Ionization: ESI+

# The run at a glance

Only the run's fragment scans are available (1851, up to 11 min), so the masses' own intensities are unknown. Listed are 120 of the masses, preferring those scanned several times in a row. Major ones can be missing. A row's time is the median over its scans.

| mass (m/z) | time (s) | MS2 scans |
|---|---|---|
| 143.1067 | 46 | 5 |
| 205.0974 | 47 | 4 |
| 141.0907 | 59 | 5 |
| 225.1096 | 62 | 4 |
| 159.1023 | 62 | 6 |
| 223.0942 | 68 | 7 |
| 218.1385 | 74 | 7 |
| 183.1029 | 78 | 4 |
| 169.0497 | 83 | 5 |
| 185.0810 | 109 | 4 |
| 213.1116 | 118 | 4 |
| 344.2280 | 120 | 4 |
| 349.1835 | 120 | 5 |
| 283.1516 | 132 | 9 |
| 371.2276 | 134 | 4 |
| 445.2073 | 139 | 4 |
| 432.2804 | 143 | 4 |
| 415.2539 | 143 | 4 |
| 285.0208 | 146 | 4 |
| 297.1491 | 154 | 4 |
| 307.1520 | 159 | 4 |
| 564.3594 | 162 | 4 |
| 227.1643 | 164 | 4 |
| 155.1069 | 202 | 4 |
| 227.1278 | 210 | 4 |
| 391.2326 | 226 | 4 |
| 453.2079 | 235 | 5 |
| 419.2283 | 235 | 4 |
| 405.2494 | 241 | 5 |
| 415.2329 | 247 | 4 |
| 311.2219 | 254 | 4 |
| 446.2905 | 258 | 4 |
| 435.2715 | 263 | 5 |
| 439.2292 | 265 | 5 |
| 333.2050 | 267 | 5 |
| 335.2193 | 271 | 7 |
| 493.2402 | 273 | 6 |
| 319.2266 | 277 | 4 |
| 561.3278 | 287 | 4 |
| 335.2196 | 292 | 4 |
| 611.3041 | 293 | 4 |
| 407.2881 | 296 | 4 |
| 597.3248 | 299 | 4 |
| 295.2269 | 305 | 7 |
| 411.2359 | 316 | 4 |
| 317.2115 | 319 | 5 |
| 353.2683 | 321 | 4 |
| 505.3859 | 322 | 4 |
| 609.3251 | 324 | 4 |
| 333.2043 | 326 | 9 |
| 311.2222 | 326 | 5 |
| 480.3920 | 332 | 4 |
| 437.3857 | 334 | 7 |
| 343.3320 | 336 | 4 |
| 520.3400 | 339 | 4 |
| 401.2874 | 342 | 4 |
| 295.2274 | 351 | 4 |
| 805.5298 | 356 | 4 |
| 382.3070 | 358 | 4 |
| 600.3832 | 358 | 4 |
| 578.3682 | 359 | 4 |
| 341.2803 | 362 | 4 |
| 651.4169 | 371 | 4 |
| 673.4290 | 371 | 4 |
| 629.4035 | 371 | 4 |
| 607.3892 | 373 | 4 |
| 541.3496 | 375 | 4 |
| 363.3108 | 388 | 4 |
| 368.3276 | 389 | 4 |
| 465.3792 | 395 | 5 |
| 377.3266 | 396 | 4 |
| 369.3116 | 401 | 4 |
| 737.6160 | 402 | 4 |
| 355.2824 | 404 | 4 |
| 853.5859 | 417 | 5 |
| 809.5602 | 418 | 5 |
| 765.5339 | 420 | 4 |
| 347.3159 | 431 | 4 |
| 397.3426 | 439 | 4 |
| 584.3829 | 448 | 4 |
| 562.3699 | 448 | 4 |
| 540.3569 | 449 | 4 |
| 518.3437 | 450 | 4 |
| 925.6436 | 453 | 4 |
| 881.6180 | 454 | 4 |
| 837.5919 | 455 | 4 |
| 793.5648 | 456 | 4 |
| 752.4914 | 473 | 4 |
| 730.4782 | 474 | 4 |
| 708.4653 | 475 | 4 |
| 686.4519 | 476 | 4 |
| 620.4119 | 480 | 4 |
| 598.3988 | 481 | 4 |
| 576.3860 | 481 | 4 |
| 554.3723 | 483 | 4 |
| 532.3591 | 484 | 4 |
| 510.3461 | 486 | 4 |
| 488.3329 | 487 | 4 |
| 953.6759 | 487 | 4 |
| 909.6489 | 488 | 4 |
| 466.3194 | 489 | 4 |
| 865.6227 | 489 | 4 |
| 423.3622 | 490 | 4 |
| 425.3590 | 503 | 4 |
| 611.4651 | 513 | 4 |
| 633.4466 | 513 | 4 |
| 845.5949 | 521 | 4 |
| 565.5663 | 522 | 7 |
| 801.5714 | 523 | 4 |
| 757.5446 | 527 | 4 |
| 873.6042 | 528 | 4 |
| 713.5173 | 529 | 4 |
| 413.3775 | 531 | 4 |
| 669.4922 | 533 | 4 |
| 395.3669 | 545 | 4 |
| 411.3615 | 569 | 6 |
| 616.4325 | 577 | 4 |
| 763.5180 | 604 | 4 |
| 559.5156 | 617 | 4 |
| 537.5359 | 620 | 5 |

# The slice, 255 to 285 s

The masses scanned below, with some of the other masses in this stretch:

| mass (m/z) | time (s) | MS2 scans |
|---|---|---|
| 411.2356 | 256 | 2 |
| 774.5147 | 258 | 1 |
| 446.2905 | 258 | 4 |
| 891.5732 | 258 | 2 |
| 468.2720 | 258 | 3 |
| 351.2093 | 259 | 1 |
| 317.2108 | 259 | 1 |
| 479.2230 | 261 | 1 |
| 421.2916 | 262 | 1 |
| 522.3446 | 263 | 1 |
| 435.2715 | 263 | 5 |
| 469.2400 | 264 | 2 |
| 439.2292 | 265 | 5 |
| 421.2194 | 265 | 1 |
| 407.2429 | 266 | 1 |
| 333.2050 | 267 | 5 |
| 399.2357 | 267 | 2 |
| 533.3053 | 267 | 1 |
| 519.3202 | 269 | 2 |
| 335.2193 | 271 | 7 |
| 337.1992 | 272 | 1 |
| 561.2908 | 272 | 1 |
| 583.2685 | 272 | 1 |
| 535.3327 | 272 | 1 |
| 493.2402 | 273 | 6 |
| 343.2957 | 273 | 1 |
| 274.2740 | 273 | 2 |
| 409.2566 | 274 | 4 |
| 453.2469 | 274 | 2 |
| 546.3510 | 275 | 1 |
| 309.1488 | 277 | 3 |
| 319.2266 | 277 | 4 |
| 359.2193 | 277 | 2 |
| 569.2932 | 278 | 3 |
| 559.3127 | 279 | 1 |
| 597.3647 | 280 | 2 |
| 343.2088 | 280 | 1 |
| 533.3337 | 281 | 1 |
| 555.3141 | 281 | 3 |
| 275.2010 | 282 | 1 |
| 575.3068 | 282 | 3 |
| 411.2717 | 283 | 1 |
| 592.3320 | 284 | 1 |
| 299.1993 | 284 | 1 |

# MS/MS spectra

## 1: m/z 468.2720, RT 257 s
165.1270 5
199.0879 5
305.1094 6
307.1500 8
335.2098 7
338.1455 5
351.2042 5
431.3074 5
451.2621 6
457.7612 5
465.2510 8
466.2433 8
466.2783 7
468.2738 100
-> Ion formula probably C26H39NNaO5+. This ion alone may not settle the call.

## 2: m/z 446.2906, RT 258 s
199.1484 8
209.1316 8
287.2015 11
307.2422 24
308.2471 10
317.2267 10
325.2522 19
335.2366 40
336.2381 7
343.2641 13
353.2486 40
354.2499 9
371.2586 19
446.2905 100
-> Ion formula probably C26H40NO5+. Confidence 0.76.
Peak assignments: 199.1484 C15H19+; 209.1316 C16H17+; 307.2422 C23H31+ (C3H9NO5 lost); 317.2267 C24H29+; 325.2522 C23H33O+ (C3H7NO4 lost); 335.2366 C24H31O+; 343.2641 C23H35O2+ (C3H5NO3 lost); 371.2586 C24H35O3+ (C2H5NO2 lost); 446.2905 precursor

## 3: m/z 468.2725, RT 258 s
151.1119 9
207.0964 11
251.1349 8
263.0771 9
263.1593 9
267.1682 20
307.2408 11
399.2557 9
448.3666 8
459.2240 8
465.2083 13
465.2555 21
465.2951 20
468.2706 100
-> Ion formula probably C26H39NNaO5+. This ion alone may not settle the call.

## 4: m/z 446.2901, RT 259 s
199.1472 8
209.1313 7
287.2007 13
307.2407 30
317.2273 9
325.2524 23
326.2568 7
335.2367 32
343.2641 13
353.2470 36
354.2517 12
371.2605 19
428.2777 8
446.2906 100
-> Ion formula probably C26H40NO5+. Confidence 0.76.
Peak assignments: 199.1472 C15H19+; 209.1313 C16H17+; 287.2007 C19H27O2+ (C7H13NO3 lost); 307.2407 C23H31+ (C3H9NO5 lost); 317.2273 C24H29+; 325.2524 C23H33O+ (C3H7NO4 lost); 335.2367 C24H31O+; 343.2641 C23H35O2+ (C3H5NO3 lost); 353.2470 C24H33O2+ (C2H7NO3 lost); 428.2777 C26H38NO4+ (H2O lost); 446.2906 precursor

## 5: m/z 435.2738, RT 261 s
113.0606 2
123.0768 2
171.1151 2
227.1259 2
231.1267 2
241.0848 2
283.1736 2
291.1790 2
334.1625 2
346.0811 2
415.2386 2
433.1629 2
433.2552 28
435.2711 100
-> Ion formula probably C23H40NaO6+. This scan alone may not settle the call.

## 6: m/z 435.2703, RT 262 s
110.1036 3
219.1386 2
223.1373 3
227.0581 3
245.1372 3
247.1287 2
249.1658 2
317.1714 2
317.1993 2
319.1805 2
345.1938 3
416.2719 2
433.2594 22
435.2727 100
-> Ion formula probably C23H40NaO6+. This scan alone may not settle the call.

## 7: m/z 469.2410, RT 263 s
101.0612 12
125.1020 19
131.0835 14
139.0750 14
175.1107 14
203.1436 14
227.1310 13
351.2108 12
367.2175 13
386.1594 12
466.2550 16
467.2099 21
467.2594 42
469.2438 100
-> Ion formula probably C23H34N4NaO5+. This ion alone may not settle the call.

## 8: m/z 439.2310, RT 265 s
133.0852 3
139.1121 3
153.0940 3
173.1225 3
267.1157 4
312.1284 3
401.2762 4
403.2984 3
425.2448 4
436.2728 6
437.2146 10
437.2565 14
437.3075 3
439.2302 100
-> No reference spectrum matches. No confident formula. Small ions: 139.1121 C9H15O+.

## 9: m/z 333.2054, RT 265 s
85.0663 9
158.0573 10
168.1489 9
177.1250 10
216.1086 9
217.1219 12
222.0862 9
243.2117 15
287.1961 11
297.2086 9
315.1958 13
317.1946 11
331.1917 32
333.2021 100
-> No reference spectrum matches. No confident formula. Small ions: 168.1489 C9H18N3+.

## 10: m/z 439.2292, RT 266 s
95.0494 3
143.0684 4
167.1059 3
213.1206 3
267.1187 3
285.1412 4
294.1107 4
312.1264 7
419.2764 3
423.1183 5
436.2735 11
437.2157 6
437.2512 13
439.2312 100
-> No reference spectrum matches. No confident formula. Small ions: 95.0494 C6H7O+.

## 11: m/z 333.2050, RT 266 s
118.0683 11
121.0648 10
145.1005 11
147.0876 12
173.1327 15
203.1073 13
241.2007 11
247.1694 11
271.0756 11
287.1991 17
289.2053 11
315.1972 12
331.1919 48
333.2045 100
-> Composition C20H29O4+; not identified further. This scan alone may not settle the call.

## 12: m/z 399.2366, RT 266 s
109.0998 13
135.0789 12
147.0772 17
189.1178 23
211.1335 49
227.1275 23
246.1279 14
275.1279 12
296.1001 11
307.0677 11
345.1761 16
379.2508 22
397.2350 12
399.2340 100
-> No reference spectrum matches. No confident formula.

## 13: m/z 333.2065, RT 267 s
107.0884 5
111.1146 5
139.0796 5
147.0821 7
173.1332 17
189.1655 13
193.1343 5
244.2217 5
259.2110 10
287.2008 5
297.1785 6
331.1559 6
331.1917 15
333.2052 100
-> Ion formula probably C20H29O4+.

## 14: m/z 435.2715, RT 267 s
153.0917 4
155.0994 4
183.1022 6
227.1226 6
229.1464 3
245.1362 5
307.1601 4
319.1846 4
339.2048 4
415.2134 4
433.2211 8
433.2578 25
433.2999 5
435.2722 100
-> Ion formula probably C23H40NaO6+. This scan alone may not settle the call.

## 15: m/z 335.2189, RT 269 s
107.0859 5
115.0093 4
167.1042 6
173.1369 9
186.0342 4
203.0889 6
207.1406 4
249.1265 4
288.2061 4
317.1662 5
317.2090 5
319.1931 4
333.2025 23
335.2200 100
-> Ion formula probably C18H32NaO4+.

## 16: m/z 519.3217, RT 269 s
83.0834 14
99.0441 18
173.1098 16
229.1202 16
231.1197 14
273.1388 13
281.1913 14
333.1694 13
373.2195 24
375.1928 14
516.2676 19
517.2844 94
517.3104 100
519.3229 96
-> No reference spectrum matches. No confident formula. Small ions: 99.0441 C5H7O2+.

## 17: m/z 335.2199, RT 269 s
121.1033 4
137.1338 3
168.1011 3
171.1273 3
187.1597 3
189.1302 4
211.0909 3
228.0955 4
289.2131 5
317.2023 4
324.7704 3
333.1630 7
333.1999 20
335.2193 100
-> Ion formula probably C18H32NaO4+. This scan alone may not settle the call.

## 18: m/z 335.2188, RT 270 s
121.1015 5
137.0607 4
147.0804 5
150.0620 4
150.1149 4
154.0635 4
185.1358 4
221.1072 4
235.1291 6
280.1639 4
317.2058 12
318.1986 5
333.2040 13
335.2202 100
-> Ion formula probably C18H32NaO4+.

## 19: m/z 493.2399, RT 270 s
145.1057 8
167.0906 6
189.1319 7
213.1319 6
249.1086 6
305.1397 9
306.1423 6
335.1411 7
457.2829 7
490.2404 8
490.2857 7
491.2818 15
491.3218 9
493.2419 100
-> Ion formula probably C24H38NaO9+. This ion alone may not settle the call.

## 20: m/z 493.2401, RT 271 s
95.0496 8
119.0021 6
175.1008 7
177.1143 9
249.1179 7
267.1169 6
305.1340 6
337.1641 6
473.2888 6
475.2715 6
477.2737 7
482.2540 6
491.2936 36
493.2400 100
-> Ion formula probably C24H38NaO9+. This ion alone may not settle the call.

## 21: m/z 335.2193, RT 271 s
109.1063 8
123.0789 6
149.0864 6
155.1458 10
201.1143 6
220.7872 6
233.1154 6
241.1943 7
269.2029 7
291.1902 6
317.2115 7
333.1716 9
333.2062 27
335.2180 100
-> Ion formula probably C18H32NaO4+. This scan alone may not settle the call.

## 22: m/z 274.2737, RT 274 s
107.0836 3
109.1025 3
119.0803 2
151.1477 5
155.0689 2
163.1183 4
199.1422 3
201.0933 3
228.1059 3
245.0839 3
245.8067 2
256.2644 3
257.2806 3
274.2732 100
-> Ion formula probably C16H36NO2+.

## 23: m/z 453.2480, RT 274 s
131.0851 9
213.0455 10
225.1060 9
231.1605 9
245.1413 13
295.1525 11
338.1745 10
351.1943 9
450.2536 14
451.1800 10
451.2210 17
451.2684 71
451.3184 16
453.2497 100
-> Ion formula probably C24H37O8+. This ion alone may not settle the call. Some main peaks are unassigned, so the spectrum may be mixed.

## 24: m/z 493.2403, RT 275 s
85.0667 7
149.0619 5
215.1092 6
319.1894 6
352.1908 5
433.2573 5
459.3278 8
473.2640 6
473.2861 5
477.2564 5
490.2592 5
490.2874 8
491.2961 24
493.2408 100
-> Ion formula probably C24H38NaO9+. This ion alone may not settle the call.

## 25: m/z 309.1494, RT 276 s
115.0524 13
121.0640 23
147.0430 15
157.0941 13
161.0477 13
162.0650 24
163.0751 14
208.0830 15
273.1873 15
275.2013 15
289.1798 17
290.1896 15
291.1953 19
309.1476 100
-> Ion formula probably C20H21O3+. This scan alone may not settle the call. Some main peaks are unassigned, so the spectrum may be mixed.

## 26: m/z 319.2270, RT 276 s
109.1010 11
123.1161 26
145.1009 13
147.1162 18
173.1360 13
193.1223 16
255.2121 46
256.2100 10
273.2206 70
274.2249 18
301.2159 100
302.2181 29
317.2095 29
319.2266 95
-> Ion C20H31O3+, likely [M+H]+ of C20H30O3; structure open. Confidence 0.81.
Candidates for C20H30O3 [M+H]+, with the chance of each: Steviol, C=C1CC23CCC4C(C)(C(=O)O)CCCC4(C)C2CCC1(O)C3, p=18%; 12-Hydroxyabietic acid, CC(C)C1=CC2=CCC3C(C)(C(=O)O)CCCC3(C)C2CC1O, p=4%; C=CC1(C)C=C2CCC3C(C)(C(=O)O)CCCC3(C)C2CC1O, p=4%; something else, p=74%
Peak assignments: 109.1010 C8H13+; 123.1161 C9H15+ (C11H16O3 lost); 145.1009 C11H13+ (C9H18O3 lost); 147.1162 C11H15+ (C9H16O3 lost); 193.1223 C12H17O2+ (C8H14O lost); 273.2206 C19H29O+ (CH2O2 lost); 301.2159 C20H29O2+ (H2O lost); 319.2266 precursor

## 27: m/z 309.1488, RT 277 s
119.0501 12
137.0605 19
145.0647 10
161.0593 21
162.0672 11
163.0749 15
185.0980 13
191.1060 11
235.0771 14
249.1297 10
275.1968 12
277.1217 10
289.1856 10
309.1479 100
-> Ion formula probably C20H21O3+.

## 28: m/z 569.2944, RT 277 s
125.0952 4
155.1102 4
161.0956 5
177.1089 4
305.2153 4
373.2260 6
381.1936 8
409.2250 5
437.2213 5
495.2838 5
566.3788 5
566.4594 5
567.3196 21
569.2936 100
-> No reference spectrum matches. No confident formula.

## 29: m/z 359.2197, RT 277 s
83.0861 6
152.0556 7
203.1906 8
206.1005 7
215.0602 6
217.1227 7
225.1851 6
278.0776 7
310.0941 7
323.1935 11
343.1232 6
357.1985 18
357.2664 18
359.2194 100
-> Ion formula probably C20H32NaO4+. This scan alone may not settle the call.

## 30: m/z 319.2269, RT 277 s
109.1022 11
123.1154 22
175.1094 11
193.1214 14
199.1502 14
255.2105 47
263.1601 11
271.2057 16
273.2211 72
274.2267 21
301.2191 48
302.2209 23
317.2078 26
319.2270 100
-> Composition C20H31O3+; not identified further. This scan alone may not settle the call.

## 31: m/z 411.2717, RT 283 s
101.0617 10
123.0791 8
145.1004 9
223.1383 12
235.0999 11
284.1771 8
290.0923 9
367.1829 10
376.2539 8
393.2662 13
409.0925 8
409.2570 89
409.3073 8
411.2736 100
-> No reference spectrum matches. No confident formula. Small ions: 145.1004 C11H13+.

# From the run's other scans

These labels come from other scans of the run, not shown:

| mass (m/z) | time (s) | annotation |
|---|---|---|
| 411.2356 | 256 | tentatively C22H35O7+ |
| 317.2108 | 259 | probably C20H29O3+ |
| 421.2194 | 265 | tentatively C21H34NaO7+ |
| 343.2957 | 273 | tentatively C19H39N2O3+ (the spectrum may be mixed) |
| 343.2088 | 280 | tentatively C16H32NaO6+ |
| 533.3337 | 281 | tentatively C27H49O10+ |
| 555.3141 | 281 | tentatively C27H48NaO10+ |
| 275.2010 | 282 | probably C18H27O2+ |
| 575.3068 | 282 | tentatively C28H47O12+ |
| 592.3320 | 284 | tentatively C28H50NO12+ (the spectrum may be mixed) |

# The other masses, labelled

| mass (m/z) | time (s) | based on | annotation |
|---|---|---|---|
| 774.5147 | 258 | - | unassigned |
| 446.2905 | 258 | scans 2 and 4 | tentatively C26H40NO5+ |
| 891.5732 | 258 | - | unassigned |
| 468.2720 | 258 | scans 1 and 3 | tentatively C26H39NNaO5+ |
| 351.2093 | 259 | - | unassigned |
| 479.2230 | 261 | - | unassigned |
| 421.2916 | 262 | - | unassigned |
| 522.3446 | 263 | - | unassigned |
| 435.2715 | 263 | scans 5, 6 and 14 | tentatively C23H40NaO6+ |
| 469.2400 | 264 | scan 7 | tentatively C23H34N4NaO5+ |
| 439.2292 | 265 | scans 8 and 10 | unassigned |
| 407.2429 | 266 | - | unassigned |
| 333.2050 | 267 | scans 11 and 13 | probably C20H29O4+ |
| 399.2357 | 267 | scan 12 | unassigned |
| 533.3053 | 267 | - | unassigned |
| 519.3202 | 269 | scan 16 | unassigned |
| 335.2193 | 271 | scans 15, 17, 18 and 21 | tentatively C18H32NaO4+ |
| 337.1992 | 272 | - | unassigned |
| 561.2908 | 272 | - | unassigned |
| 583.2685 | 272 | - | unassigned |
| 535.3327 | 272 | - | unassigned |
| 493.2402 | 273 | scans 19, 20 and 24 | tentatively C24H38NaO9+ |
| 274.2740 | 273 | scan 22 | tentatively C16H36NO2+ |
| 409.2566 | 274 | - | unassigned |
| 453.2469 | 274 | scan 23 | tentatively C24H37O8+ (the spectrum may be mixed) |
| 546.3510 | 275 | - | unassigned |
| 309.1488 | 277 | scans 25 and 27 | tentatively C20H21O3+ (the spectrum may be mixed) |
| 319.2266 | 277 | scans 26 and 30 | probably C20H30O3 [M+H]+ |
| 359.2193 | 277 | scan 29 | tentatively C20H32NaO4+ |
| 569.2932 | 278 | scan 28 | unassigned |
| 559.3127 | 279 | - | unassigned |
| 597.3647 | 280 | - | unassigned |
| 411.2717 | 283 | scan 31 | unassigned |
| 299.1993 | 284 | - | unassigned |